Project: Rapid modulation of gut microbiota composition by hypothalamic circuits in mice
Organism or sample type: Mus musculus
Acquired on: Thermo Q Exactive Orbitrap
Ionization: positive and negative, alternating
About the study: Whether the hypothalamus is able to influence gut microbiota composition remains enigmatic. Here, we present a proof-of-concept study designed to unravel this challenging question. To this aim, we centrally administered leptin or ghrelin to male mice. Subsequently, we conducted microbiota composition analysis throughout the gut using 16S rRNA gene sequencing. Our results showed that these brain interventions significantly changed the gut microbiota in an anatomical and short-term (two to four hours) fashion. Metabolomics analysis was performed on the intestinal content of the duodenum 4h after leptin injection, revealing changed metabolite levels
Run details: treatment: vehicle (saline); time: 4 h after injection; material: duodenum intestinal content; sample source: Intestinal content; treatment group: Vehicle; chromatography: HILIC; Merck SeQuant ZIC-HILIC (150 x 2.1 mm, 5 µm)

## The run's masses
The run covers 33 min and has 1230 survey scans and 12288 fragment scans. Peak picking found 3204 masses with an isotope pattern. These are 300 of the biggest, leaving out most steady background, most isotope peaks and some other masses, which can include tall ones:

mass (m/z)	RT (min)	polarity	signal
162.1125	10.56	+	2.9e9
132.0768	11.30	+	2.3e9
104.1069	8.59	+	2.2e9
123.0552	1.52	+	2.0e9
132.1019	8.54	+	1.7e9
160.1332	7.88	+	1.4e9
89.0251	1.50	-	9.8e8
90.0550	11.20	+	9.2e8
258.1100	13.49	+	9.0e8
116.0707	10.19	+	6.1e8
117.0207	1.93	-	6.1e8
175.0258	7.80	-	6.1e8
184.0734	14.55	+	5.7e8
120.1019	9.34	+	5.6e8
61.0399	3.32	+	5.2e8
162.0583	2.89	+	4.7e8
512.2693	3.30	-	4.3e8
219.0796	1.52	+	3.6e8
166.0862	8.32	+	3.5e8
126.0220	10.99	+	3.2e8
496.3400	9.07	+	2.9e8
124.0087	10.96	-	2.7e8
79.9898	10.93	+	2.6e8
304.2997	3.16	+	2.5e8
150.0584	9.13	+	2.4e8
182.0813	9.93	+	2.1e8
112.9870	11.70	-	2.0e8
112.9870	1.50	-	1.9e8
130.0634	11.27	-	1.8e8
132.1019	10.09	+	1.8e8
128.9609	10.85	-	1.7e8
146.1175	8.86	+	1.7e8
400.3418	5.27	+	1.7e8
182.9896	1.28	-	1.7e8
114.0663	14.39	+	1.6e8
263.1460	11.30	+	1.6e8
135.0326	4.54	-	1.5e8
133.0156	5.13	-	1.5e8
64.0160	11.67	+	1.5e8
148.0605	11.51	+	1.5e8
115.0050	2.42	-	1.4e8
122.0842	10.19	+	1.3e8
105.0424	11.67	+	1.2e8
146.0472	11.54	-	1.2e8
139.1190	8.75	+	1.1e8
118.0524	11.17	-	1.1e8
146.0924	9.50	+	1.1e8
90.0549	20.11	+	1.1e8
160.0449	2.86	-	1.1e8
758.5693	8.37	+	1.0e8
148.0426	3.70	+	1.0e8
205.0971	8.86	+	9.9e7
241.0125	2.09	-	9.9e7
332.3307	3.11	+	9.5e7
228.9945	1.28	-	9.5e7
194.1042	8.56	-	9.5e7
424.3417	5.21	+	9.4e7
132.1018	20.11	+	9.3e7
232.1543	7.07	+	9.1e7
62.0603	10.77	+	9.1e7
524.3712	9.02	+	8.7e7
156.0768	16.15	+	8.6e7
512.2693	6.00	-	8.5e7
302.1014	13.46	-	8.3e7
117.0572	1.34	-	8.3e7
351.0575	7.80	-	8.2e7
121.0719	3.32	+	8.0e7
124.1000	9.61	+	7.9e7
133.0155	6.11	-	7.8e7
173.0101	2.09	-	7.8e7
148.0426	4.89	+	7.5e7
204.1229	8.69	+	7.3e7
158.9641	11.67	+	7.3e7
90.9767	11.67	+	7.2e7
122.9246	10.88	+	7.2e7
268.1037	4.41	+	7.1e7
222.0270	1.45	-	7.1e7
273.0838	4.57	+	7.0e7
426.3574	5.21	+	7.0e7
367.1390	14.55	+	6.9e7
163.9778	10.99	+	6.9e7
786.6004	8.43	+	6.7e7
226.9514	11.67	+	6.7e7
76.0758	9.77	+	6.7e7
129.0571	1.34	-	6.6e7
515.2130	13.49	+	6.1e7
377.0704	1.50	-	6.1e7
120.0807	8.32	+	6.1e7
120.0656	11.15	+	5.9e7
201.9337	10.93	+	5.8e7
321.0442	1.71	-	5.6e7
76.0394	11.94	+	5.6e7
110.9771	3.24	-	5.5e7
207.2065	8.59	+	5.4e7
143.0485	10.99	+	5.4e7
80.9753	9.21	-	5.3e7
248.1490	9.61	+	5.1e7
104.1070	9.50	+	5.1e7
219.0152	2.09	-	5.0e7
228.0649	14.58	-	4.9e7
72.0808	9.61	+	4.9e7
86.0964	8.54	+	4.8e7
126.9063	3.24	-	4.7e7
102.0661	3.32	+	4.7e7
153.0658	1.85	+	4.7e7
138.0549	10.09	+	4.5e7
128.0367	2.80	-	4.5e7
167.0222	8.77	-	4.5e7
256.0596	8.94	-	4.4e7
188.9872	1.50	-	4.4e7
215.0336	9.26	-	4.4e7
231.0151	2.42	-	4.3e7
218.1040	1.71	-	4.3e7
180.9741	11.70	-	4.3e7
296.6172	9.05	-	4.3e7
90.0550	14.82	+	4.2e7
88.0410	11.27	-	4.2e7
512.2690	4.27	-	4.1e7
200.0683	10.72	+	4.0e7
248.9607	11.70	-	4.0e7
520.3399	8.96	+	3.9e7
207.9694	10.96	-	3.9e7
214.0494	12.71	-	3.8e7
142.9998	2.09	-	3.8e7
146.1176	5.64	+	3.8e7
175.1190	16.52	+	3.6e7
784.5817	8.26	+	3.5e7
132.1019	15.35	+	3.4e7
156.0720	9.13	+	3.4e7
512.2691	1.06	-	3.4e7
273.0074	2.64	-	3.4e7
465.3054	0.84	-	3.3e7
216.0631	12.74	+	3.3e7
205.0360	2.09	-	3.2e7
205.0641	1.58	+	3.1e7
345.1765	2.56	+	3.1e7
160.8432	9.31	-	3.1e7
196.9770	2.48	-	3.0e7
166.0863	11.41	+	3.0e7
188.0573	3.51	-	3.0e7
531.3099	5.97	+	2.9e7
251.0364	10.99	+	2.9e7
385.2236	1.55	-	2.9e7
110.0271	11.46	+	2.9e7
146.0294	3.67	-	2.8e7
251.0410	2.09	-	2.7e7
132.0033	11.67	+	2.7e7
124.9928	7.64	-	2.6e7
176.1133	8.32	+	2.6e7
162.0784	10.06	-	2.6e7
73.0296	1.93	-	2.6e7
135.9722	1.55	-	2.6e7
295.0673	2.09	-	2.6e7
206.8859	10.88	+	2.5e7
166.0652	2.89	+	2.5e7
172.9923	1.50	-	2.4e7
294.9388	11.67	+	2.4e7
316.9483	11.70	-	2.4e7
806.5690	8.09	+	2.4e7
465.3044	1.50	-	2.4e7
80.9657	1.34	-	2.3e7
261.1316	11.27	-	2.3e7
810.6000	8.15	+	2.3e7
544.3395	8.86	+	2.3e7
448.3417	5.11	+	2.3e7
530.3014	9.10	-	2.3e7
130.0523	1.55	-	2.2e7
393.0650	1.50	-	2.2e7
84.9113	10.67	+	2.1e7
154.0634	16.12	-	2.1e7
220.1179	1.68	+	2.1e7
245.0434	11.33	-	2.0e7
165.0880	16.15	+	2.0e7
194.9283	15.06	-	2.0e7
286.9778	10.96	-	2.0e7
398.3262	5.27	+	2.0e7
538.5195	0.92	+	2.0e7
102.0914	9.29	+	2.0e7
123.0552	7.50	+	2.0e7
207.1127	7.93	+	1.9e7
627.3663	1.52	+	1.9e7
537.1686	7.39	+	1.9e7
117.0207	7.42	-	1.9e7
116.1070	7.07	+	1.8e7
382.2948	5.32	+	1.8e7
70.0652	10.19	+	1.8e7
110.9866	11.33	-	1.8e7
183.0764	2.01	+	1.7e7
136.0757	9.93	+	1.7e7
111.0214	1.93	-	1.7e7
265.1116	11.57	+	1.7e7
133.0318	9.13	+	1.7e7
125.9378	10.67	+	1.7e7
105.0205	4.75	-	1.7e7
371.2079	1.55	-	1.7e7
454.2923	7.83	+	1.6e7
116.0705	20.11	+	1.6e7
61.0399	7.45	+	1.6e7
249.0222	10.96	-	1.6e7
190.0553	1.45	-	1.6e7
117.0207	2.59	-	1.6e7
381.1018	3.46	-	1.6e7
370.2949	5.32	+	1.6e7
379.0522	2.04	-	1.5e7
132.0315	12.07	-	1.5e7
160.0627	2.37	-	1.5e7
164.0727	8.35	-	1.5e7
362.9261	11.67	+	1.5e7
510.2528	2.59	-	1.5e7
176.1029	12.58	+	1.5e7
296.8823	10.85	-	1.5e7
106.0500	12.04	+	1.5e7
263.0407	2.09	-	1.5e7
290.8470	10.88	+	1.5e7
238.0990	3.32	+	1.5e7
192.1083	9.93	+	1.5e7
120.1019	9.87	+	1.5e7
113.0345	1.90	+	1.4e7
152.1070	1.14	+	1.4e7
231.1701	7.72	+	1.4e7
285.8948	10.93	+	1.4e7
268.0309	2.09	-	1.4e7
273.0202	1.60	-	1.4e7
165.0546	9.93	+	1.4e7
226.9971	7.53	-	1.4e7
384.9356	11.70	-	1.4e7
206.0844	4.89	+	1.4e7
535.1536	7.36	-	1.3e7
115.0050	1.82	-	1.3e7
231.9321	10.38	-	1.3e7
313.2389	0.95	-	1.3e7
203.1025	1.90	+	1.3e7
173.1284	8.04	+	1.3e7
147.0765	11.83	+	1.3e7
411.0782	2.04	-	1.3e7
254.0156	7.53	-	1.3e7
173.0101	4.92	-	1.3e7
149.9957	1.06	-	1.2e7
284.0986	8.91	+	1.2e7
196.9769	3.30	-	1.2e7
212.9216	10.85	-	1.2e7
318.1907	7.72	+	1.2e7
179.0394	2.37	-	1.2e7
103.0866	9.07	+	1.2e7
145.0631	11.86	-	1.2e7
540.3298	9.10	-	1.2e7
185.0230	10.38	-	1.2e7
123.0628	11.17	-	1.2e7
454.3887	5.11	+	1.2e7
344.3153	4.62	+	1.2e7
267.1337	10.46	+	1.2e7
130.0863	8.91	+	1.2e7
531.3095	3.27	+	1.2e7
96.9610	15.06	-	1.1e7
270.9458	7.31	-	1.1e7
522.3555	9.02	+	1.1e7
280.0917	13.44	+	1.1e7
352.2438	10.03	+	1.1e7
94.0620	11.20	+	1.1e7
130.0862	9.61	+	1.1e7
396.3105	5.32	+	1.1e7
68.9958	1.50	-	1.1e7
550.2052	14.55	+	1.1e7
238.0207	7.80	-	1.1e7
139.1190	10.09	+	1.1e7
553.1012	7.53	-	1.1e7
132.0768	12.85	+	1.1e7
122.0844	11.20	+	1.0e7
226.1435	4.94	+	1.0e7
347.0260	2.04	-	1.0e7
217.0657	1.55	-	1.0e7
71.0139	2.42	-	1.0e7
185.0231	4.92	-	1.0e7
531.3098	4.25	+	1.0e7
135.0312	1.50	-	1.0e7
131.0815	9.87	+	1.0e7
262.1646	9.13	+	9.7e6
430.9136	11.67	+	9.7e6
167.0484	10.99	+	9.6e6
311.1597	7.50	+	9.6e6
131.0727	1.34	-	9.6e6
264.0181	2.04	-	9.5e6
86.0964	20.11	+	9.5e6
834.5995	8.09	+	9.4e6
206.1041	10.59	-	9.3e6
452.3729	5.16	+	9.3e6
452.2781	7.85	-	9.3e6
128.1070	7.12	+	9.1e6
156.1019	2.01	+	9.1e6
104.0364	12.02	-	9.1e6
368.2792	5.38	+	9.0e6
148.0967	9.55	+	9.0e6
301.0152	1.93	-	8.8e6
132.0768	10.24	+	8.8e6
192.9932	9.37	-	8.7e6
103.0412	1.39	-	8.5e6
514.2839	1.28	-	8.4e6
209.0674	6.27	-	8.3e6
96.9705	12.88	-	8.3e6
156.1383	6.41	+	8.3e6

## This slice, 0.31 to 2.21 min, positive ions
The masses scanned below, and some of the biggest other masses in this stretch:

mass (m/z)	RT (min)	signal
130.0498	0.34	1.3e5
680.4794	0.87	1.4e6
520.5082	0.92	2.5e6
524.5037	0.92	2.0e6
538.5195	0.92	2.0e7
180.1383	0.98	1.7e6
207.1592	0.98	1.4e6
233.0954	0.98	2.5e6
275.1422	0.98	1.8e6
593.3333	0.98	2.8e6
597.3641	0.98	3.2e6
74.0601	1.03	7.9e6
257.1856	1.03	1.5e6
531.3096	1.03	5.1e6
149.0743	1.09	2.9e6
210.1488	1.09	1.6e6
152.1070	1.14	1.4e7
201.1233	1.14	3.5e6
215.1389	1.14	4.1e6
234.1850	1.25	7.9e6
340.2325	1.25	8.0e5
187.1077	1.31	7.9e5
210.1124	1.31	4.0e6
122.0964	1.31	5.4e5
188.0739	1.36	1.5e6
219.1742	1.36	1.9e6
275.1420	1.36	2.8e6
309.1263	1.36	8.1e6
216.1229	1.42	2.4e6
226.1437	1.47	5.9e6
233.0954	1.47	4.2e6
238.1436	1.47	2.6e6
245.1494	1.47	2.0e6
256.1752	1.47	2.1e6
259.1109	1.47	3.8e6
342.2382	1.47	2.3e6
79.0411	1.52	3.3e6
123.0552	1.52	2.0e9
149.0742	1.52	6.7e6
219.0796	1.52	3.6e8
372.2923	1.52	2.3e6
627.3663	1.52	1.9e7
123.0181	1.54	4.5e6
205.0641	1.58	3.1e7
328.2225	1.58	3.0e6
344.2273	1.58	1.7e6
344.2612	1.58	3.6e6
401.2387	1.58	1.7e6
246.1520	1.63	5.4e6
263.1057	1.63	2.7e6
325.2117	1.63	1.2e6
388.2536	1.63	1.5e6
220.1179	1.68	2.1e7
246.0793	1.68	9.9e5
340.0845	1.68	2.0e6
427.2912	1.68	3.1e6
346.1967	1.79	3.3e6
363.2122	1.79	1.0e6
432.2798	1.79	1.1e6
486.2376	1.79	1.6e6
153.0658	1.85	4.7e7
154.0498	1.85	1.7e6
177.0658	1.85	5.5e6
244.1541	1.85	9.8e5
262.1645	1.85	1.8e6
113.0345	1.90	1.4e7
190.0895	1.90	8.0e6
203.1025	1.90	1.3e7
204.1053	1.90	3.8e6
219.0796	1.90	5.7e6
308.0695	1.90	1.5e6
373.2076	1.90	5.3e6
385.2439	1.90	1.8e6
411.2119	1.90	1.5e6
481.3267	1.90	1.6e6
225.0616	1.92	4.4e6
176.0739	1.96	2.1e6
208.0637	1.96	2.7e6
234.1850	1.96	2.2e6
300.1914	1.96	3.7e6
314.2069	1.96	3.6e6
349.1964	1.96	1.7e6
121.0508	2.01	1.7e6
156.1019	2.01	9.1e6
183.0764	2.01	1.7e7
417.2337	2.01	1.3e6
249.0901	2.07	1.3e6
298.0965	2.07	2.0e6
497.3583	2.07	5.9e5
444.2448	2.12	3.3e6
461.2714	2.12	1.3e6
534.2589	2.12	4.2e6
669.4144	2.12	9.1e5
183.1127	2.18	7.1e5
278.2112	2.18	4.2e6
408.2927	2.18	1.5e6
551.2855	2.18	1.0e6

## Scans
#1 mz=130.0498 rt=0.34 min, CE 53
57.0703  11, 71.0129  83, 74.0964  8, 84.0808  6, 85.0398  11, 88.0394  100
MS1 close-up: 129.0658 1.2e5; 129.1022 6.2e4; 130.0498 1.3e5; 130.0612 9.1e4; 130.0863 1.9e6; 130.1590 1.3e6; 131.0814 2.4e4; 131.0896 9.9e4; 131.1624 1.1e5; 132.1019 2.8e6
Likely formula C5H7NO3 ([M+H]+, ion C5H8NO3+). Estimated probability 0.88. The spectrum may be mixed.
Annotated peaks:
  71.0129 C3H3O2+ loss of C2H5NO
  88.0394 C3H6NO2+ loss of C2H2O

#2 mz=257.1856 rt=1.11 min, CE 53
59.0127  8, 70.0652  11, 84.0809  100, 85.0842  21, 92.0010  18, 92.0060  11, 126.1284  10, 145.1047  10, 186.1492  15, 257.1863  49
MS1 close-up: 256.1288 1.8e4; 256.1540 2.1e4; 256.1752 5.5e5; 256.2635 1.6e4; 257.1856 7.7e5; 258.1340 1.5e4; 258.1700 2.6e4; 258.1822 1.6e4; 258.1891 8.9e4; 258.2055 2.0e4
Ranked ion formulas (unconfirmed): C13H25N2O3+ 0.59. If right, neutral C13H24N2O3, [M+H]+. Assuming C13H25N2O3+: assigned product ions: 186.1492 C10H20NO2+, 126.1284 C8H16N+, 84.0809 C5H10N+, 70.0652 C4H8N+, 59.0127 C2H3O2+. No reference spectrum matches.

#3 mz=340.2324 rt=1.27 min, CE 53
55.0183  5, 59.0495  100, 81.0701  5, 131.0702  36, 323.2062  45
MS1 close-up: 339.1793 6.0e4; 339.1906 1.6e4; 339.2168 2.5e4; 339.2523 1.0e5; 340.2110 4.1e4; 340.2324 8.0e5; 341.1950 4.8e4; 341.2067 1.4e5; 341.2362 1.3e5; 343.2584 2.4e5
Likely formula C15H30O7 ([M+NH4]+, ion C15H34NO7+). Estimated probability 0.92. Likely class: Organooxygen compounds. A better scan would help confirm this.
Structure candidates for C15H30O7 [M+NH4]+, most likely first:
  CC(O)COC(C)COC(C)COC(C)COC(C)C(=O)O (in silico), p=15%
  something else, p=85%
Annotated peaks:
  55.0183 C3H3O+
  59.0495 C3H7O+
  81.0701 C6H9+
  131.0702 C6H11O3+
  323.2062 C15H31O7+ loss of NH3

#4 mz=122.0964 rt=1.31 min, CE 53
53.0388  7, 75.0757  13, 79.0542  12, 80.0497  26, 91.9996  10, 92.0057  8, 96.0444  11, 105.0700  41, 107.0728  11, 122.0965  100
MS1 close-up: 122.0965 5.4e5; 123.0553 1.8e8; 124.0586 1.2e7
Likely formula C8H11N ([M+H]+, ion C8H12N+). Estimated probability 0.88.
Annotated peaks:
  53.0388 C4H5+ loss of C4H7N
  79.0542 C6H7+ loss of C2H5N
  80.0497 C5H6N+ loss of C3H6
  105.0700 C8H9+ loss of NH3
  122.0965 C8H12N+ (precursor)

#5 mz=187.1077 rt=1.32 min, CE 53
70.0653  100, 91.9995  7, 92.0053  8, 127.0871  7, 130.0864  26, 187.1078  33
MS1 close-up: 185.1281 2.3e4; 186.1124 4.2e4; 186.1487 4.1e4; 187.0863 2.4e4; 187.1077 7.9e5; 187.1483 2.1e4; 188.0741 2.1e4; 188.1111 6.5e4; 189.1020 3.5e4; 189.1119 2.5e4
Likely formula C8H14N2O3 ([M+H]+, ion C8H15N2O3+). Estimated probability 0.71. Likely class: Carboxylic acids and derivatives.
Annotated peaks:
  70.0653 C4H8N+ loss of C4H7NO3
  127.0871 C6H11N2O+ loss of C2H4O2
  130.0864 C6H12NO2+ loss of C2H3NO
  187.1078 C8H15N2O3+ (precursor)

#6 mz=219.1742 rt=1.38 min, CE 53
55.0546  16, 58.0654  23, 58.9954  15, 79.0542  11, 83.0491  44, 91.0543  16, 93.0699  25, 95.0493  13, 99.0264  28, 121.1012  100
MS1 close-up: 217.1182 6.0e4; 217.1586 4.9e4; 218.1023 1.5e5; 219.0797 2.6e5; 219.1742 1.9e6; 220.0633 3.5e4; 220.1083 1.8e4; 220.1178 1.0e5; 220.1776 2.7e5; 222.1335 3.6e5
Best ion formula, uncertain: C15H23O+. The call may need more than this one scan. Estimated probability 0.84.
Structure candidates for C15H22O [M+H]+, most likely first:
  Curlone, C=C1C=CC(C(C)CC(=O)C=C(C)C)CC1, p=31%
  something else, p=69%
Annotated peaks:
  55.0546 C4H7+ loss of C11H16O
  79.0542 C6H7+ loss of C9H16O
  83.0491 C5H7O+ loss of C10H16
  91.0543 C7H7+ loss of C8H16O
  93.0699 C7H9+ loss of C8H14O
  95.0493 C6H7O+ loss of C9H16
  121.1012 C9H13+ loss of C6H10O

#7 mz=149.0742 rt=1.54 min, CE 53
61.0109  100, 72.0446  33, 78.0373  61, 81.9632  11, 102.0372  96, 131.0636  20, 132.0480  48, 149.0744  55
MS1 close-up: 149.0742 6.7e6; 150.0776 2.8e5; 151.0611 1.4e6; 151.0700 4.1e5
Likely 3-amino-N-(2-sulfanylethyl)propanamide, NCCC(=O)NCCS (C5H12N2OS, [M+H]+). Estimated probability 0.76. Likely class: Carboxylic acids and derivatives.
Structure candidates for C5H12N2OS [M+H]+, most likely first:
  3-amino-N-(2-sulfanylethyl)propanamide, NCCC(=O)NCCS, p=76%
  something else, p=24%
Annotated peaks:
  61.0109 C2H5S+ loss of C3H8N2O
  72.0446 C3H6NO+ loss of C2H7NS
  78.0373 C2H8NS+ loss of C3H5NO
  102.0372 C4H8NS+ loss of CH5NO
  131.0636 C5H11N2S+ loss of H2O
  132.0480 C5H10NOS+ loss of NH3
  149.0744 C5H13N2OS+ (precursor)

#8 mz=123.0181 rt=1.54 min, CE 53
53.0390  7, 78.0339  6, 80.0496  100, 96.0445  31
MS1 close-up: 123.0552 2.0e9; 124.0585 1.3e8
No confident formula. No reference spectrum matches. The spectrum may be mixed.

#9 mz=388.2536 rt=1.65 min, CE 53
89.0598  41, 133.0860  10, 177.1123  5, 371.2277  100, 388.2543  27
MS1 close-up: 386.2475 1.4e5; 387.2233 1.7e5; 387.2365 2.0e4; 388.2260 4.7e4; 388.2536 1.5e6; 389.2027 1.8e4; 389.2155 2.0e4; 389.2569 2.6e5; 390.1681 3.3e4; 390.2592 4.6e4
[M+NH4]+ of C16H34O9; best candidate, uncertain: Octaethylene glycol, OCCOCCOCCOCCOCCOCCOCCOCCO. Estimated probability 0.54. Likely class: Organooxygen compounds.
Structure candidates for C16H34O9 [M+NH4]+, most likely first:
  Octaethylene glycol, OCCOCCOCCOCCOCCOCCOCCOCCO, p=54%
  something else, p=46%
Annotated peaks:
  89.0598 C4H9O2+
  133.0860 C6H13O3+
  177.1123 C8H17O4+
  371.2277 C16H35O9+ loss of NH3
  388.2543 C16H38NO9+ (precursor)

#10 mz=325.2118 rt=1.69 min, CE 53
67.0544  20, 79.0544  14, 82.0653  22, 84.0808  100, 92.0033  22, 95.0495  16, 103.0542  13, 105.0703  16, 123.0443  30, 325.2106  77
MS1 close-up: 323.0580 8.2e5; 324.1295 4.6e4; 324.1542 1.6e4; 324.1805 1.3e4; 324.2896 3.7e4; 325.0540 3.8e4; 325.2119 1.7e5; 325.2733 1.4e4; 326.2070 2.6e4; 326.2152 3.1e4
Ranked ion formulas (unconfirmed): C17H29N2O4+ 0.85. If right, neutral C17H28N2O4, [M+H]+. Assuming C17H29N2O4+: assigned product ions: 123.0443 C7H7O2+, 105.0703 C8H9+, 103.0542 C8H7+, 95.0495 C6H7O+, 84.0808 C5H10N+, 82.0653 C5H8N+, 79.0544 C6H7+, 67.0544 C5H7+. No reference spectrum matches.

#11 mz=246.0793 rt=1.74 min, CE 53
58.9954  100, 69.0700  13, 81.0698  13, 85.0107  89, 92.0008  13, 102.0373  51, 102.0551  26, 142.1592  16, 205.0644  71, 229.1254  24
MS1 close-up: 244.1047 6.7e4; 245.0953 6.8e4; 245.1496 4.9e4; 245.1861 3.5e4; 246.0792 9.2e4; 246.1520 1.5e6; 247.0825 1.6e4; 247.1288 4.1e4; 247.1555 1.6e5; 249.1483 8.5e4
Best ion formula, uncertain: C10H16NO4S+. Another ion of the same compound would help confirm this. Estimated probability 0.74. The spectrum may be mixed.
Annotated peaks:
  58.9954 C2H3S+ loss of C8H13NO4
  69.0700 C5H9+ loss of C5H7NO4S
  81.0698 C6H9+ loss of C4H7NO4S
  85.0107 C4H5S+ loss of C6H11NO4
  102.0373 C4H8NS+ loss of C6H8O4
  102.0551 C4H8NO2+ loss of C6H8O2S

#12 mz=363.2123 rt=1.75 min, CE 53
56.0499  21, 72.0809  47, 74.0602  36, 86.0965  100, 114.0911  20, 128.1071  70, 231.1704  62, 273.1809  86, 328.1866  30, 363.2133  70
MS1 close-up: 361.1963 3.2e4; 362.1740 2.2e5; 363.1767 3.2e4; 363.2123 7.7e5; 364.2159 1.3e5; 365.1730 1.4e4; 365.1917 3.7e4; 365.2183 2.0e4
Ion C16H31N2O7+; neutral C16H30N2O7, RDBE 3; structure open.
Annotated peaks:
  56.0499 C3H6N+
  72.0809 C4H10N+
  74.0602 C3H8NO+
  86.0965 C5H12N+
  114.0911 C6H12NO+
  128.1071 C7H14NO+
  231.1704 C11H23N2O3+ loss of C5H8O4
  273.1809 C13H25N2O4+ loss of C3H6O3
  363.2133 C16H31N2O7+ (precursor)

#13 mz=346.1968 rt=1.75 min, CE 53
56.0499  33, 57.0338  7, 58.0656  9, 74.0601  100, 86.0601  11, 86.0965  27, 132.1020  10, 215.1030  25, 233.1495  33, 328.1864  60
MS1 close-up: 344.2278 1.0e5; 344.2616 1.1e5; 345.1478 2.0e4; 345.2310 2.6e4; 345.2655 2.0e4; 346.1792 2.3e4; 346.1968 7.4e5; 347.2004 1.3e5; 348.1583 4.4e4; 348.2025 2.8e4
Likely formula C15H27N3O6 ([M+H]+, ion C15H28N3O6+). Estimated probability 1.00. Likely class: Carboxylic acids and derivatives.
Annotated peaks:
  56.0499 C3H6N+
  57.0338 C3H5O+
  58.0656 C3H8N+
  74.0601 C3H8NO+
  86.0601 C4H8NO+
  86.0965 C5H12N+
  132.1020 C6H14NO2+
  215.1030 C9H15N2O4+ loss of C6H13NO2
  233.1495 C10H21N2O4+ loss of C5H7NO2
  328.1864 C15H26N3O5+ loss of H2O

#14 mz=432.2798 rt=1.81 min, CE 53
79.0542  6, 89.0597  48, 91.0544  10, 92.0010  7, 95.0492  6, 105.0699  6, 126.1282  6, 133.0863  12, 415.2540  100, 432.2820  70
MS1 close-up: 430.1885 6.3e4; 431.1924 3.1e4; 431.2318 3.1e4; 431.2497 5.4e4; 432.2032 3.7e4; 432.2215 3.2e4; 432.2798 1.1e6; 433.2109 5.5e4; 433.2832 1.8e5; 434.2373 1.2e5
[M+NH4]+ of C18H38O10; probably Nonaethylene glycol, OCCOCCOCCOCCOCCOCCOCCOCCOCCO or a near isomer. Estimated probability 0.81.
Structure candidates for C18H38O10 [M+NH4]+, most likely first:
  Nonaethylene glycol, OCCOCCOCCOCCOCCOCCOCCOCCOCCO, p=40%
  something else, p=60%
Annotated peaks:
  79.0542 C6H7+
  89.0597 C4H9O2+
  91.0544 C7H7+
  95.0492 C6H7O+
  105.0699 C8H9+
  133.0863 C6H13O3+
  415.2540 C18H39O10+ loss of NH3
  432.2820 C18H42NO10+ (precursor)

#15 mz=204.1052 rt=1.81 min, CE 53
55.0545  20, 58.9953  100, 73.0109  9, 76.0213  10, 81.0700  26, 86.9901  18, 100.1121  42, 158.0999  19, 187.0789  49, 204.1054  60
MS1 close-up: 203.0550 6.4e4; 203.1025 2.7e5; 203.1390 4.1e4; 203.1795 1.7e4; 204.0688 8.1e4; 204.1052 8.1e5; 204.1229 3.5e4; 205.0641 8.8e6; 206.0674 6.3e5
Best ion formula, uncertain: C8H15N2O4+. What was isolated is the M+1 isotope of that ion.

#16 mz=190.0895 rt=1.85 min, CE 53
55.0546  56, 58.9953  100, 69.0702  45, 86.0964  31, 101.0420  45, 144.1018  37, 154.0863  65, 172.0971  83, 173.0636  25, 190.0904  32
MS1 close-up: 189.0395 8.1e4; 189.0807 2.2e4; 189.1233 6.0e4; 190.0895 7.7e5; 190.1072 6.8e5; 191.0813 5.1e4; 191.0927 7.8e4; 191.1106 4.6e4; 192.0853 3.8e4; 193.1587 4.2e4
Ion formula C8H16NO2S+; adduct and structure open. Estimated probability 0.94. Likely class: Carboxylic acids and derivatives.
Annotated peaks:
  55.0546 C4H7+ loss of C4H9NO2S
  58.9953 C2H3S+ loss of C6H13NO2
  69.0702 C5H9+ loss of C3H7NO2S
  86.0964 C5H12N+ loss of C3H4O2S
  101.0420 C5H9S+ loss of C3H7NO2
  144.1018 C7H14NO2+ loss of CH2S
  154.0863 C8H12NO2+
  173.0636 C8H13O2S+ loss of NH3
  190.0904 C8H16NO2S+ (precursor)

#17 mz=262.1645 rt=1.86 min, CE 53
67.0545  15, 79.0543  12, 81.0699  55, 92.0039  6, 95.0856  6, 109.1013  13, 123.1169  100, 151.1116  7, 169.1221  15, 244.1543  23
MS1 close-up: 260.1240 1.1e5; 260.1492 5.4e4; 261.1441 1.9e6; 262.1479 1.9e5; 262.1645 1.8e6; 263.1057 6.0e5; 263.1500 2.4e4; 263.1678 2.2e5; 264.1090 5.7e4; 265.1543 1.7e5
Likely formula C12H23NO5 ([M+H]+, ion C12H24NO5+). Estimated probability 0.98. Likely class: Carboxylic acids and derivatives.
Annotated peaks:
  67.0545 C5H7+ loss of C7H17NO5
  79.0543 C6H7+
  81.0699 C6H9+ loss of C6H15NO5
  95.0856 C7H11+ loss of C5H13NO5
  109.1013 C8H13+ loss of C4H11NO5
  123.1169 C9H15+ loss of C3H9NO5
  151.1116 C10H15O+
  169.1221 C10H17O2+ loss of C2H7NO3
  244.1543 C12H22NO4+ loss of H2O

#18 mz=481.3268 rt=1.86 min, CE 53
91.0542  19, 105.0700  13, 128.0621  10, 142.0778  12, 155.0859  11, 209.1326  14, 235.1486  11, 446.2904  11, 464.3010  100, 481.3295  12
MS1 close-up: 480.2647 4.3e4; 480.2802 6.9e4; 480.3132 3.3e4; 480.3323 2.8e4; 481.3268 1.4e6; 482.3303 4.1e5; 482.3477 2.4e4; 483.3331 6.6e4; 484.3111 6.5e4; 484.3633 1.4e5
Likely formula C26H41NO6 ([M+NH4]+, ion C26H45N2O6+). Estimated probability 0.71.
Structure candidates for C26H41NO6 [M+NH4]+, most likely first:
  7-oxo-glycodeoxycholate, CC(CCC(=O)NCC(=O)O)C1CCC2C3C(=O)CC4CC(O)CCC4(C)C3CC(O)C12C, p=12%
  something else, p=88%
Annotated peaks:
  91.0542 C7H7+
  105.0700 C8H9+
  142.0778 C11H10+•
  155.0859 C12H11+
  209.1326 C16H17+
  235.1486 C18H19+
  446.2904 C26H40NO5+ loss of H2O + NH3
  464.3010 C26H42NO6+ loss of NH3
  481.3295 C26H45N2O6+ (precursor)

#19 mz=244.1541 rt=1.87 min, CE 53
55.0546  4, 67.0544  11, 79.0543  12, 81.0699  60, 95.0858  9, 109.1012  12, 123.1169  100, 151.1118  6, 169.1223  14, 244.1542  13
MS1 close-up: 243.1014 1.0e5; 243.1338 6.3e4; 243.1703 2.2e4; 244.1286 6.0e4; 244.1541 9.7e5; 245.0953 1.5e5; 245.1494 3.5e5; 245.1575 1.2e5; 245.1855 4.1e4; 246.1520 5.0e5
Appears at about the same time as scan 17, and the two masses fit one molecule, C12H23NO5, as [M+H]+ there and [M+H-H2O]+ here. That would make the ion C12H22NO4+.
Annotated peaks:
  55.0546 C4H7+ loss of C8H15NO4
  67.0544 C5H7+ loss of C7H15NO4
  79.0543 C6H7+ loss of C6H15NO4
  81.0699 C6H9+ loss of C6H13NO4
  95.0858 C7H11+ loss of C5H11NO4
  109.1012 C8H13+ loss of C4H9NO4
  123.1169 C9H15+ loss of C3H7NO4
  151.1118 C10H15O+ loss of C2H7NO3
  169.1223 C10H17O2+ loss of C2H5NO2
  244.1542 C12H22NO4+ (precursor)

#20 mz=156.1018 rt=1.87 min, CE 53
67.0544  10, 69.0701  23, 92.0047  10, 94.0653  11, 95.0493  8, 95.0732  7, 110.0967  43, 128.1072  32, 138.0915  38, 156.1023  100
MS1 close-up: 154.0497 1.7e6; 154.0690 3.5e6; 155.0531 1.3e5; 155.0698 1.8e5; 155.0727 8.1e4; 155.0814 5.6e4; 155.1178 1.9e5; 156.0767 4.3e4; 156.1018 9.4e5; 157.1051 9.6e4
Likely formula C8H13NO2 ([M+H]+, ion C8H14NO2+). Estimated probability 0.73.
Annotated peaks:
  67.0544 C5H7+ loss of C3H7NO2
  69.0701 C5H9+ loss of C3H5NO2
  94.0653 C6H8N+ loss of C2H6O2
  95.0493 C6H7O+ loss of C2H7NO
  110.0967 C7H12N+ loss of CH2O2
  128.1072 C7H14NO+ loss of CO
  138.0915 C8H12NO+ loss of H2O
  156.1023 C8H14NO2+ (precursor)

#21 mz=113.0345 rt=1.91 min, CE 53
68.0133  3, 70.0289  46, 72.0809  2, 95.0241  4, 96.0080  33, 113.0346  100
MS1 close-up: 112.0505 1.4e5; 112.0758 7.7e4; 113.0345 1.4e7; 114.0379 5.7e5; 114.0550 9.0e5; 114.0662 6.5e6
Ion formula C4H5N2O2+; adduct and structure open. Estimated probability 1.00. Likely class: Diazines.
Annotated peaks:
  68.0133 C3H2NO+ loss of CH3NO
  70.0289 C3H4NO+ loss of HNCO
  95.0241 C4H3N2O+ loss of H2O
  96.0080 C4H2NO2+ loss of NH3
  113.0346 C4H5N2O2+ (precursor)

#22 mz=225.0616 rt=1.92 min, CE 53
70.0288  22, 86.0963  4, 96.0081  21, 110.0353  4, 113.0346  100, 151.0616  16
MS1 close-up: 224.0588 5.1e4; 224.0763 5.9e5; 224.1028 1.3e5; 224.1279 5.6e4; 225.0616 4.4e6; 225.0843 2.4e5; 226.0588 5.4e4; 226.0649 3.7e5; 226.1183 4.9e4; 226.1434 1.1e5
Ion formula C8H9N4O4+; adduct and structure open. Estimated probability 1.00.
Annotated peaks:
  70.0288 C3H4NO+ loss of C5H5N3O3
  96.0081 C4H2NO2+ loss of C4H7N3O2
  110.0353 C4H4N3O+ loss of C4H5NO3
  113.0346 C4H5N2O2+ loss of C4H4N2O2
  151.0616 C6H7N4O+ loss of C2H2O3

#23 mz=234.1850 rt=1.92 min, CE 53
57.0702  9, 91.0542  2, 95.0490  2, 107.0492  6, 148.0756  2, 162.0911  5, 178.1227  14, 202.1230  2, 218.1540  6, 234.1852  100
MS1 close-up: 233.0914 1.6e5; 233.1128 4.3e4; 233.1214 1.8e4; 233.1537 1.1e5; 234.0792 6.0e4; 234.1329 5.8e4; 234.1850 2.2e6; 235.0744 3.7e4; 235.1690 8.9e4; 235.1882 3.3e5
Likely formula C15H23NO ([M+H]+, ion C15H24NO+). Estimated probability 0.93.
Annotated peaks:
  57.0702 C4H9+ loss of C11H15NO
  91.0542 C7H7+ loss of C8H17NO
  95.0490 C6H7O+ loss of C9H17N
  107.0492 C7H7O+ loss of C8H17N
  148.0756 C9H10NO+ loss of C6H14
  162.0911 C10H12NO+ loss of C5H12
  178.1227 C11H16NO+ loss of C4H8
  218.1540 C14H20NO+ loss of CH4
  234.1852 C15H24NO+ (precursor)

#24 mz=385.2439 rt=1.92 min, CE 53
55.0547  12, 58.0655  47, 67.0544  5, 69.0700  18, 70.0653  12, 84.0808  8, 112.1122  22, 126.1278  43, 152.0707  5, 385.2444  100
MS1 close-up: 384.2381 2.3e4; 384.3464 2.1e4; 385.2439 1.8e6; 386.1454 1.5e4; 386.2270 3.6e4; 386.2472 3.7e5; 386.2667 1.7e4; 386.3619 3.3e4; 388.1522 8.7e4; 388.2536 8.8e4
C18H33N4O5+ fits the precursor's mass; [M+H]+ of C18H32N4O5. Structure not assigned.
Annotated peaks:
  55.0547 C4H7+
  58.0655 C3H8N+
  67.0544 C5H7+
  69.0700 C5H9+
  70.0653 C4H8N+
  84.0808 C5H10N+
  112.1122 C7H14N+
  126.1278 C8H16N+
  152.0707 C8H10NO2+
  385.2444 C18H33N4O5+ (precursor)

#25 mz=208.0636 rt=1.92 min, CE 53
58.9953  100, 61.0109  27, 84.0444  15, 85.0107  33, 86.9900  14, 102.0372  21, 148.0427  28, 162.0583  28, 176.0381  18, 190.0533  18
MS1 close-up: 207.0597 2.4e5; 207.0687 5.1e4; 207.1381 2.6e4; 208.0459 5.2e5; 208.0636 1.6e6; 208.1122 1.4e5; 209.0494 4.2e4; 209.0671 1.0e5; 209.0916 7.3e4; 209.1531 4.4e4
Likely formula C7H13NO4S ([M+H]+, ion C7H14NO4S+). Estimated probability 0.99. Likely class: Carboxylic acids and derivatives.
Structure candidates for C7H13NO4S [M+H]+, most likely first:
  COC(C)C(=O)NC(CS)C(=O)O (in silico), p=6%
  CC(CC(=O)O)NC(CS)C(=O)O (in silico), p=5%
  something else, p=89%
Annotated peaks:
  58.9953 C2H3S+ loss of C5H11NO4
  61.0109 C2H5S+ loss of C5H9NO4
  84.0444 C4H6NO+ loss of C3H8O3S
  85.0107 C4H5S+ loss of C3H9NO4
  86.9900 C3H3OS+ loss of C4H11NO3
  102.0372 C4H8NS+ loss of C3H6O4
  148.0427 C5H10NO2S+ loss of C2H4O2
  162.0583 C6H12NO2S+ loss of CH2O2
  176.0381 C6H10NO3S+ loss of CH4O
  190.0533 C7H12NO3S+ loss of H2O

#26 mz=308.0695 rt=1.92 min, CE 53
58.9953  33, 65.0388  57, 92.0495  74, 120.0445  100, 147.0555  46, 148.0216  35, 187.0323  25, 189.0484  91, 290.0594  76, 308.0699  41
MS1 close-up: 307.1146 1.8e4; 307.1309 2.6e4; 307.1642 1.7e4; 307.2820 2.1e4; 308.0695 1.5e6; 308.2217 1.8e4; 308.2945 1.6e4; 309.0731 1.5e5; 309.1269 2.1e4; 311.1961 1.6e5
Neutral losses: H2O to 290.0594. Ranked ion formulas (unconfirmed): C13H14N3O4S+ 0.76. If right, neutral C13H13N3O4S, [M+H]+. Assuming C13H14N3O4S+: assigned product ions: 290.0594 C13H12N3O3S+, 189.0484 C10H9N2S+, 187.0323 C10H7N2S+, 148.0216 C8H6NS+, 147.0555 C8H7N2O+, 120.0445 C7H6NO+, 92.0495 C6H6N+, 65.0388 C5H5+, 58.9953 C2H3S+. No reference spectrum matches.

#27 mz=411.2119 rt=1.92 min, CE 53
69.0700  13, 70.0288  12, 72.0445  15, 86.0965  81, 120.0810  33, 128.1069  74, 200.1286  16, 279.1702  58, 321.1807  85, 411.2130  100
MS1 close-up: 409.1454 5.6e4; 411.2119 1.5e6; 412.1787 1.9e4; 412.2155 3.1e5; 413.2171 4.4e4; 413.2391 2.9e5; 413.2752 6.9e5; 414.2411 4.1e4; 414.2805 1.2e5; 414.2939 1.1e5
Neutral losses: C5H8O4 to 279.1702. Ranked ion formulas (unconfirmed): C20H31N2O7+ 0.69. If right, neutral C20H30N2O7, [M+H]+. Assuming C20H31N2O7+: peaks explained: 321.1807 C17H25N2O4+, 279.1702 C15H23N2O3+, 200.1286 C10H18NO3+, 128.1069 C7H14NO+, 120.0810 C8H10N+, 86.0965 C5H12N+, 72.0445 C3H6NO+, 70.0288 C3H4NO+, 69.0700 C5H9+. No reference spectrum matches.

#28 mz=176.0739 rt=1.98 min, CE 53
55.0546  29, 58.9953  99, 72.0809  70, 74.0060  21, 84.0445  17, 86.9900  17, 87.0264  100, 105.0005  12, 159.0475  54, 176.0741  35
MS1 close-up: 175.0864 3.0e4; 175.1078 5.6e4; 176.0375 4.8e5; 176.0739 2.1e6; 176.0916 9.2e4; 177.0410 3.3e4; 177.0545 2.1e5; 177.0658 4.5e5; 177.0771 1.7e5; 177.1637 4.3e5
Likely formula C7H13NO2S ([M+H]+, ion C7H14NO2S+). Estimated probability 0.94. Likely class: Carboxylic acids and derivatives.
Structure candidates for C7H13NO2S [M+H]+, most likely first:
  2-propyl-1,3-thiazolidine-4-carboxylic acid, CCCC1NC(C(=O)O)CS1, p=14%
  2-propan-2-yl-1,3-thiazolidine-4-carboxylic acid, CC(C)C1NC(C(=O)O)CS1, p=8%
  something else, p=78%
Annotated peaks:
  55.0546 C4H7+ loss of C3H7NO2S
  58.9953 C2H3S+ loss of C5H11NO2
  72.0809 C4H10N+ loss of C3H4O2S
  74.0060 C2H4NS+ loss of C5H10O2
  84.0445 C4H6NO+ loss of C3H8OS
  86.9900 C3H3OS+ loss of C4H11NO
  87.0264 C4H7S+ loss of C3H7NO2
  105.0005 C3H5O2S+ loss of C4H9N
  159.0475 C7H11O2S+ loss of NH3
  176.0741 C7H14NO2S+ (precursor)

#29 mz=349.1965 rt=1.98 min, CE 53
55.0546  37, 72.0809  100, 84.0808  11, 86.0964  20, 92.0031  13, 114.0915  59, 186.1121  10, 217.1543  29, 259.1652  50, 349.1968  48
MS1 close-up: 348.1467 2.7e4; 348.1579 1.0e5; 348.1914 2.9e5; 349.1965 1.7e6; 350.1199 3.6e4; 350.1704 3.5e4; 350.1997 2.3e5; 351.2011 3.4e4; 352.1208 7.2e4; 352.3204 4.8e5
Neutral losses: C5H8O4 to 217.1543. Ranked ion formulas (unconfirmed): C15H29N2O7+ 0.66. If right, neutral C15H28N2O7, [M+H]+. Assuming C15H29N2O7+: fragment formulas: 259.1652 C12H23N2O4+, 217.1543 C10H21N2O3+, 186.1121 C9H16NO3+, 114.0915 C6H12NO+, 86.0964 C5H12N+, 84.0808 C5H10N+, 72.0809 C4H10N+, 55.0546 C4H7+. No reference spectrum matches.

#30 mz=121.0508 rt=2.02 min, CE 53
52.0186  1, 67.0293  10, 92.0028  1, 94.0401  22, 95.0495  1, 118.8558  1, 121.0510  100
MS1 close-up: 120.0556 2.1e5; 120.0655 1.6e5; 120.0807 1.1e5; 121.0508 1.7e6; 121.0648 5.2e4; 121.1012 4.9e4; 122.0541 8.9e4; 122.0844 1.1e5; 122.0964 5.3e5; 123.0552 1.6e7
Likely Purine, c1ncc2nc[nH]c2n1 (C5H4N4, [M+H]+). Estimated probability 0.85.
Structure candidates for C5H4N4 [M+H]+, most likely first:
  Purine, c1ncc2nc[nH]c2n1, p=85%
  something else, p=15%
Annotated peaks:
  52.0186 C3H2N+ loss of C2H3N3
  67.0293 C3H3N2+ loss of C2H2N2
  94.0401 C4H4N3+ loss of HCN
  121.0510 C5H5N4+ (precursor)

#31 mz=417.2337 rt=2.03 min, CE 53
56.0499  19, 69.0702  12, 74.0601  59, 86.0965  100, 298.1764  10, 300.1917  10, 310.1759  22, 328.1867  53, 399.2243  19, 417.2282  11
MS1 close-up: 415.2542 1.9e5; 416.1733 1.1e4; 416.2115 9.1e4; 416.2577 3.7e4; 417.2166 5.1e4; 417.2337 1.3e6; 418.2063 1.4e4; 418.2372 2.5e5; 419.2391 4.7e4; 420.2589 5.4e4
Likely formula C18H32N4O7 ([M+H]+, ion C18H33N4O7+). Estimated probability 0.92. Likely class: Carboxylic acids and derivatives.
Structure candidates for C18H32N4O7 [M+H]+, most likely first:
  CCC(C)C(NC(=O)C(NC(=O)C(C)NC(C)=O)C(C)O)C(=O)NC(C)C(=O)O (in silico), p=17%
  something else, p=83%
Annotated peaks:
  56.0499 C3H6N+
  69.0702 C5H9+
  74.0601 C3H8NO+
  86.0965 C5H12N+
  298.1764 C14H24N3O4+ loss of C4H9NO3
  300.1917 C14H26N3O4+ loss of C4H7NO3
  310.1759 C15H24N3O4+ loss of C3H9NO3
  328.1867 C15H26N3O5+ loss of C3H7NO2
  399.2243 C18H31N4O6+ loss of H2O

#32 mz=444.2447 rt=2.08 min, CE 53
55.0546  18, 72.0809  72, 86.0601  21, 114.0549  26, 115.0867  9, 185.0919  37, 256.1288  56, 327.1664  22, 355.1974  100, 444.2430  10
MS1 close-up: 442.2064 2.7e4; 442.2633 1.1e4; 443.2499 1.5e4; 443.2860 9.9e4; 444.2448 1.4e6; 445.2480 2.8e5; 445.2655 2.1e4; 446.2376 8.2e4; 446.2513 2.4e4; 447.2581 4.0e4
Likely formula C19H33N5O7 ([M+H]+, ion C19H34N5O7+). Estimated probability 0.97. Likely class: Carboxylic acids and derivatives.
Structure candidates for C19H33N5O7 [M+H]+, most likely first:
  CC(=O)NC(C)C(=O)NC(C)C(=O)NC(C)C(=O)NC(C(=O)NC(C)C(=O)O)C(C)C (in silico), p=13%
  something else, p=87%
Annotated peaks:
  55.0546 C4H7+
  72.0809 C4H10N+
  86.0601 C4H8NO+
  114.0549 C5H8NO2+
  115.0867 C5H11N2O+
  185.0919 C8H13N2O3+
  256.1288 C11H18N3O4+ loss of C8H16N2O3
  327.1664 C14H23N4O5+ loss of C5H11NO2
  355.1974 C16H27N4O5+ loss of C3H7NO2
  444.2430 C19H34N5O7+ (precursor)

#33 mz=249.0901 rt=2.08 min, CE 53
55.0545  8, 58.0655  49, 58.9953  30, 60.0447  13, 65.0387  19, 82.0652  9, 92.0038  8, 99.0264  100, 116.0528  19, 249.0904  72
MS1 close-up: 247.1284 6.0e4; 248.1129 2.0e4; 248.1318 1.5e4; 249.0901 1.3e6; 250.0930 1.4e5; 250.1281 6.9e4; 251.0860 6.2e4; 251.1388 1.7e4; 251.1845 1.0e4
Likely formula C9H16N2O4S ([M+H]+, ion C9H17N2O4S+). Estimated probability 0.98. Likely class: Carboxylic acids and derivatives.
Structure candidates for C9H16N2O4S [M+H]+, most likely first:
  CC1(C)NC(C(=O)NC(CO)C(=O)O)CS1 (in silico), p=19%
  something else, p=81%
Annotated peaks:
  55.0545 C4H7+ loss of C5H10N2O4S
  58.0655 C3H8N+ loss of C6H9NO4S
  58.9953 C2H3S+ loss of C7H14N2O4
  60.0447 C2H6NO+ loss of C7H11NO3S
  65.0387 C5H5+ loss of C4H12N2O4S
  82.0652 C5H8N+ loss of C4H9NO4S
  99.0264 C5H7S+ loss of C4H10N2O4
  116.0528 C5H10NS+ loss of C4H7NO4
  249.0904 C9H17N2O4S+ (precursor)

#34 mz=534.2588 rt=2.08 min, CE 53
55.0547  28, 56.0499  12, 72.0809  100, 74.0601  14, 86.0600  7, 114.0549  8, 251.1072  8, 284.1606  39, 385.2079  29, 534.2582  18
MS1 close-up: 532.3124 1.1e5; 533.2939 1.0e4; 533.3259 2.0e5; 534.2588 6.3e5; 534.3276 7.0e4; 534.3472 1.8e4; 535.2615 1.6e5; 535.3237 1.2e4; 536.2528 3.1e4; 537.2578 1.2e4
Likely formula C22H39N5O8S ([M+H]+, ion C22H40N5O8S+). Estimated probability 0.95. Likely class: Carboxylic acids and derivatives.
Annotated peaks:
  55.0547 C4H7+
  56.0499 C3H6N+
  72.0809 C4H10N+
  74.0601 C3H8NO+
  86.0600 C4H8NO+
  114.0549 C5H8NO2+
  284.1606 C13H22N3O4+
  385.2079 C17H29N4O6+ loss of C5H11NO2S
  534.2582 C22H40N5O8S+ (precursor)

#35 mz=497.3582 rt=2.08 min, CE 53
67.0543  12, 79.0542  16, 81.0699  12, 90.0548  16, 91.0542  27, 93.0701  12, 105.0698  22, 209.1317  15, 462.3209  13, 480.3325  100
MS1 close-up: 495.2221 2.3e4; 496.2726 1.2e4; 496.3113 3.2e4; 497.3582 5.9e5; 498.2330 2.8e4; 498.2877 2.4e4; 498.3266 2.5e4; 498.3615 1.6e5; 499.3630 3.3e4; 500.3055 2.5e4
Likely formula C27H45NO6 ([M+NH4]+, ion C27H49N2O6+). Estimated probability 0.97. Likely class: Steroids and steroid derivatives.
Annotated peaks:
  67.0543 C5H7+
  79.0542 C6H7+
  81.0699 C6H9+
  90.0548 C3H8NO2+
  91.0542 C7H7+
  93.0701 C7H9+
  105.0698 C8H9+
  462.3209 C27H44NO5+ loss of H2O + NH3
  480.3325 C27H46NO6+ loss of NH3

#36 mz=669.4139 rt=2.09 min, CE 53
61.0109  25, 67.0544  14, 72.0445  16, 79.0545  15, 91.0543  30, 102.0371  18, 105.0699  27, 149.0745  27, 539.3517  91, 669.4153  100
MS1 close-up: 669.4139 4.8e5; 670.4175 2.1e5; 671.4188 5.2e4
Likely formula C35H60N2O8S ([M+H]+, ion C35H61N2O8S+). Estimated probability 0.92.
Structure candidates for C35H60N2O8S [M+H]+, most likely first:
  CC(CCC(=O)SCCNC(=O)CCNC(=O)C(O)C(C)(C)CO)C1CCC2C3C(O)CC4CC(O)CCC4(C)C3CC(O)C12C (in silico), p=17%
  something else, p=83%
Annotated peaks:
  61.0109 C2H5S+
  67.0544 C5H7+
  72.0445 C3H6NO+
  79.0545 C6H7+
  91.0543 C7H7+
  102.0371 C4H8NS+
  105.0699 C8H9+
  149.0745 C5H13N2OS+
  539.3517 C29H51N2O5S+ loss of C6H10O3
  669.4153 C35H61N2O8S+ (precursor)

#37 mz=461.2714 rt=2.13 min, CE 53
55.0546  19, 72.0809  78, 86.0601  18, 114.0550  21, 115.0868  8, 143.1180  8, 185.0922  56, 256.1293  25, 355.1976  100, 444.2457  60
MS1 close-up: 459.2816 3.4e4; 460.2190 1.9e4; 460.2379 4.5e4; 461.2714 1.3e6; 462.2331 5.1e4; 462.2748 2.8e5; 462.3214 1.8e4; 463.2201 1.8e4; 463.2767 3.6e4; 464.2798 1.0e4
Comes out with scan 32, and the two masses fit one molecule, C19H33N5O7, as [M+H]+ there and [M+NH4]+ here. That would make the ion C19H37N6O7+.
Structure candidates for C19H33N5O7 [M+NH4]+, most likely first:
  CC(=O)NC(C)C(=O)NC(C)C(=O)NC(C)C(=O)NC(C(=O)NC(C)C(=O)O)C(C)C (in silico), p=15%
  something else, p=85%
Annotated peaks:
  55.0546 C4H7+
  72.0809 C4H10N+
  86.0601 C4H8NO+
  114.0550 C5H8NO2+
  115.0868 C5H11N2O+
  143.1180 C7H15N2O+
  185.0922 C8H13N2O3+
  256.1293 C11H18N3O4+
  355.1976 C16H27N4O5+ loss of C3H10N2O2
  444.2457 C19H34N5O7+ loss of NH3

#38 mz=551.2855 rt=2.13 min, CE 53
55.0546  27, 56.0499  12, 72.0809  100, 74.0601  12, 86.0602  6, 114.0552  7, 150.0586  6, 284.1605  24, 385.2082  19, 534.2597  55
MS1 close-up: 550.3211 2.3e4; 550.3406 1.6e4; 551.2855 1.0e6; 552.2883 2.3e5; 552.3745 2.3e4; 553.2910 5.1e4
Likely formula C22H39N5O8S ([M+NH4]+, ion C22H43N6O8S+). Estimated probability 0.97. Likely class: Carboxylic acids and derivatives.
Structure candidates for C22H39N5O8S [M+NH4]+, most likely first:
  CSCCC(NC(=O)C(NC(=O)C(NC(=O)C(C)NC(=O)C(C)NC(C)=O)C(C)C)C(C)O)C(=O)O (in silico), p=12%
  something else, p=88%
Annotated peaks:
  55.0546 C4H7+
  56.0499 C3H6N+
  72.0809 C4H10N+
  74.0601 C3H8NO+
  86.0602 C4H8NO+
  114.0552 C5H8NO2+
  150.0586 C5H12NO2S+
  284.1605 C13H22N3O4+
  385.2082 C17H29N4O6+ loss of C5H14N2O2S
  534.2597 C22H40N5O8S+ loss of NH3

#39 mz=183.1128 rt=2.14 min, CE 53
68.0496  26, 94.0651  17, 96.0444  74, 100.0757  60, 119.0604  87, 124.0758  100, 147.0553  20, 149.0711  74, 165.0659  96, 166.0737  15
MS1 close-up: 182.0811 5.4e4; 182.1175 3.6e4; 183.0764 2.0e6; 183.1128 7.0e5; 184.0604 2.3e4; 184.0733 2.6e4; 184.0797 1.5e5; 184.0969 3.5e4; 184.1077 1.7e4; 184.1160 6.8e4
Ion formula C9H15N2O2+; adduct and structure open. Estimated probability 0.99.
Structure candidates for C9H14N2O2 [M+H]+, most likely first:
  CC(=O)NCCCN1CC=CC1=O (in silico), p=8%
  CC#CC(=O)NCCCNC(C)=O (in silico), p=3%
  something else, p=89%
Annotated peaks:
  68.0496 C4H6N+ loss of C5H9NO2
  94.0651 C6H8N+ loss of C3H7NO2
  96.0444 C5H6NO+ loss of C4H9NO
  100.0757 C5H10NO+ loss of C4H5NO
  119.0604 C7H7N2+
  124.0758 C7H10NO+ loss of C2H5NO
  149.0711 C8H9N2O+

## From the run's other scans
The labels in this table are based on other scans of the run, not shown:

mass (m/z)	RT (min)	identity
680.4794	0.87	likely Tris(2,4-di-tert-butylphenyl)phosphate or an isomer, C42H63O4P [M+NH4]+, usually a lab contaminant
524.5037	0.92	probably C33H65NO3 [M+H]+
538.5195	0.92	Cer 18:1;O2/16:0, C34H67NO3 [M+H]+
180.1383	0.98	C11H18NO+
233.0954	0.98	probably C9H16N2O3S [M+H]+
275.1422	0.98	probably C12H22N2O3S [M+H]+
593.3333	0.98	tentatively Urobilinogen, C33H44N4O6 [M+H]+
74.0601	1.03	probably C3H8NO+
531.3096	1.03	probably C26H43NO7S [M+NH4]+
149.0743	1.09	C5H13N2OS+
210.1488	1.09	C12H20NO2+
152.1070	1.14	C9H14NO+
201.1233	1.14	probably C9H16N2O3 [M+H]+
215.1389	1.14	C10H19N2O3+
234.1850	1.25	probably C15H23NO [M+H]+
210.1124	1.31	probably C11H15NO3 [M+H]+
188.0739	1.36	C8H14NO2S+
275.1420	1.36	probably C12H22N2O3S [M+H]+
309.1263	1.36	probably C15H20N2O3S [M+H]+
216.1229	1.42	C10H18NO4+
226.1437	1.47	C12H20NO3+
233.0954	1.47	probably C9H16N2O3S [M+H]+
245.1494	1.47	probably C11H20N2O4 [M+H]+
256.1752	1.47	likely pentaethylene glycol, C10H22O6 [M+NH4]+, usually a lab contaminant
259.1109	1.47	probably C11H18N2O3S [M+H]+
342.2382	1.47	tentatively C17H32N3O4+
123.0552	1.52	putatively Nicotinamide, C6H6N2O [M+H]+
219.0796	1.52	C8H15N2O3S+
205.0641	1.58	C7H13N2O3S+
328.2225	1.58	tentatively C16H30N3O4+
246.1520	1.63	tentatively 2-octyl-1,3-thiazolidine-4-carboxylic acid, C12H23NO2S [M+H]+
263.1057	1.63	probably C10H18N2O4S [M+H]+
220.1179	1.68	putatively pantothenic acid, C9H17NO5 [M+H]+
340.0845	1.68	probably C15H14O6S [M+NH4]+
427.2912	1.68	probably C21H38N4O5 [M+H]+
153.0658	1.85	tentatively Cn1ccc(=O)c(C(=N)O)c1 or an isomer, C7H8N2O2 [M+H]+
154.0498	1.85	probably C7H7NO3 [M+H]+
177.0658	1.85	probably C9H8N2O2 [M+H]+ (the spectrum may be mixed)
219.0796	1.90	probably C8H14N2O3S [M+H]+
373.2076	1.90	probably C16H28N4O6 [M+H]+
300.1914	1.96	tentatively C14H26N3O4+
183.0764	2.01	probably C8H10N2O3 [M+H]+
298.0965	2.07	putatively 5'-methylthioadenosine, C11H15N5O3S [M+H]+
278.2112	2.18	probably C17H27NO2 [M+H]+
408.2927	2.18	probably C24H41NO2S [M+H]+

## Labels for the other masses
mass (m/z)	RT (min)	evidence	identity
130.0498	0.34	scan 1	probably C5H7NO3 [M+H]+ (the spectrum may be mixed)
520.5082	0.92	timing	probably [M+H-H2O]+ of the molecule that gives 538.5195 (Cer 18:1;O2/16:0)
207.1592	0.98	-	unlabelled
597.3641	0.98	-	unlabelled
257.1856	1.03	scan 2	unlabelled
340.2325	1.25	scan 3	probably C15H30O7 [M+NH4]+
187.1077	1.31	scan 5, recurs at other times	probably C8H14N2O3 [M+H]+ (perhaps background, or a peak's tail)
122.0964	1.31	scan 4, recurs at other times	probably C8H11N [M+H]+ (perhaps background, or a peak's tail)
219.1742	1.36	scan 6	tentatively C15H23O+
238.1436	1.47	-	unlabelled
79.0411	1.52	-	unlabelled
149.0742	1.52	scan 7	likely 3-amino-N-(2-sulfanylethyl)propanamide, C5H12N2OS [M+H]+
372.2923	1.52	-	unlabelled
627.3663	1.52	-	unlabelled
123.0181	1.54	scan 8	unlabelled
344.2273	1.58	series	probably an ethoxylated polymer, in a series with steps of C2H4O
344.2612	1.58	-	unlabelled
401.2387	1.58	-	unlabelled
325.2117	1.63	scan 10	unlabelled
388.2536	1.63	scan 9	tentatively Octaethylene glycol, C16H34O9 [M+NH4]+, usually a lab contaminant
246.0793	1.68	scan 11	tentatively C10H16NO4S+ (the spectrum may be mixed)
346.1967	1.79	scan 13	probably C15H27N3O6 [M+H]+
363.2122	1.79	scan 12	C16H31N2O7+
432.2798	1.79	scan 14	likely Nonaethylene glycol or an isomer, C18H38O10 [M+NH4]+, usually a lab contaminant
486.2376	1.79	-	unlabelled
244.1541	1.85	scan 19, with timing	probably [M+H-H2O]+ of the molecule that gives 262.1645 (C12H23NO5)
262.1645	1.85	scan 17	probably C12H23NO5 [M+H]+
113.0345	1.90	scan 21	C4H5N2O2+
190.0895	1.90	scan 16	C8H16NO2S+
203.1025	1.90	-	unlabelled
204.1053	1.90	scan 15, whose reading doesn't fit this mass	unlabelled
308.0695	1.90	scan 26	unlabelled
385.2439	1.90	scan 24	probably C18H32N4O5 [M+H]+
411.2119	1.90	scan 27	unlabelled
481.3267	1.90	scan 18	probably C26H41NO6 [M+NH4]+
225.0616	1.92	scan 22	C8H9N4O4+
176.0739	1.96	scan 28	probably C7H13NO2S [M+H]+
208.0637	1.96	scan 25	probably C7H13NO4S [M+H]+
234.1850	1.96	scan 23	probably C15H23NO [M+H]+
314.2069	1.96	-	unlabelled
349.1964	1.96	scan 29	unlabelled
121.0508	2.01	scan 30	likely Purine, C5H4N4 [M+H]+
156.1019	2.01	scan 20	probably C8H13NO2 [M+H]+
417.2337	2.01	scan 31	probably C18H32N4O7 [M+H]+
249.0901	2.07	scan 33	probably C9H16N2O4S [M+H]+
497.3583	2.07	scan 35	probably C27H45NO6 [M+NH4]+
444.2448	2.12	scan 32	probably C19H33N5O7 [M+H]+
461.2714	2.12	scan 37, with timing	probably [M+NH4]+ of the molecule that gives 444.2448 (C19H33N5O7)
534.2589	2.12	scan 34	probably C22H39N5O8S [M+H]+
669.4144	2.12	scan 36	probably C35H60N2O8S [M+H]+
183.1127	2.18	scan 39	C9H15N2O2+
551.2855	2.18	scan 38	probably C22H39N5O8S [M+NH4]+

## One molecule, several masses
- At 0.92 min, 2 masses probably come from one molecule, Cer 18:1;O2/16:0 (C34H67NO3): 538.5195 [M+H]+ and 520.5082 [M+H-H2O]+.
- At 1.85 min, 2 masses probably come from one molecule, C12H23NO5: 262.1645 [M+H]+ and 244.1541 [M+H-H2O]+.
- At 2.12 min, 2 masses probably come from one molecule, C19H33N5O7: 444.2448 [M+H]+ and 461.2714 [M+NH4]+.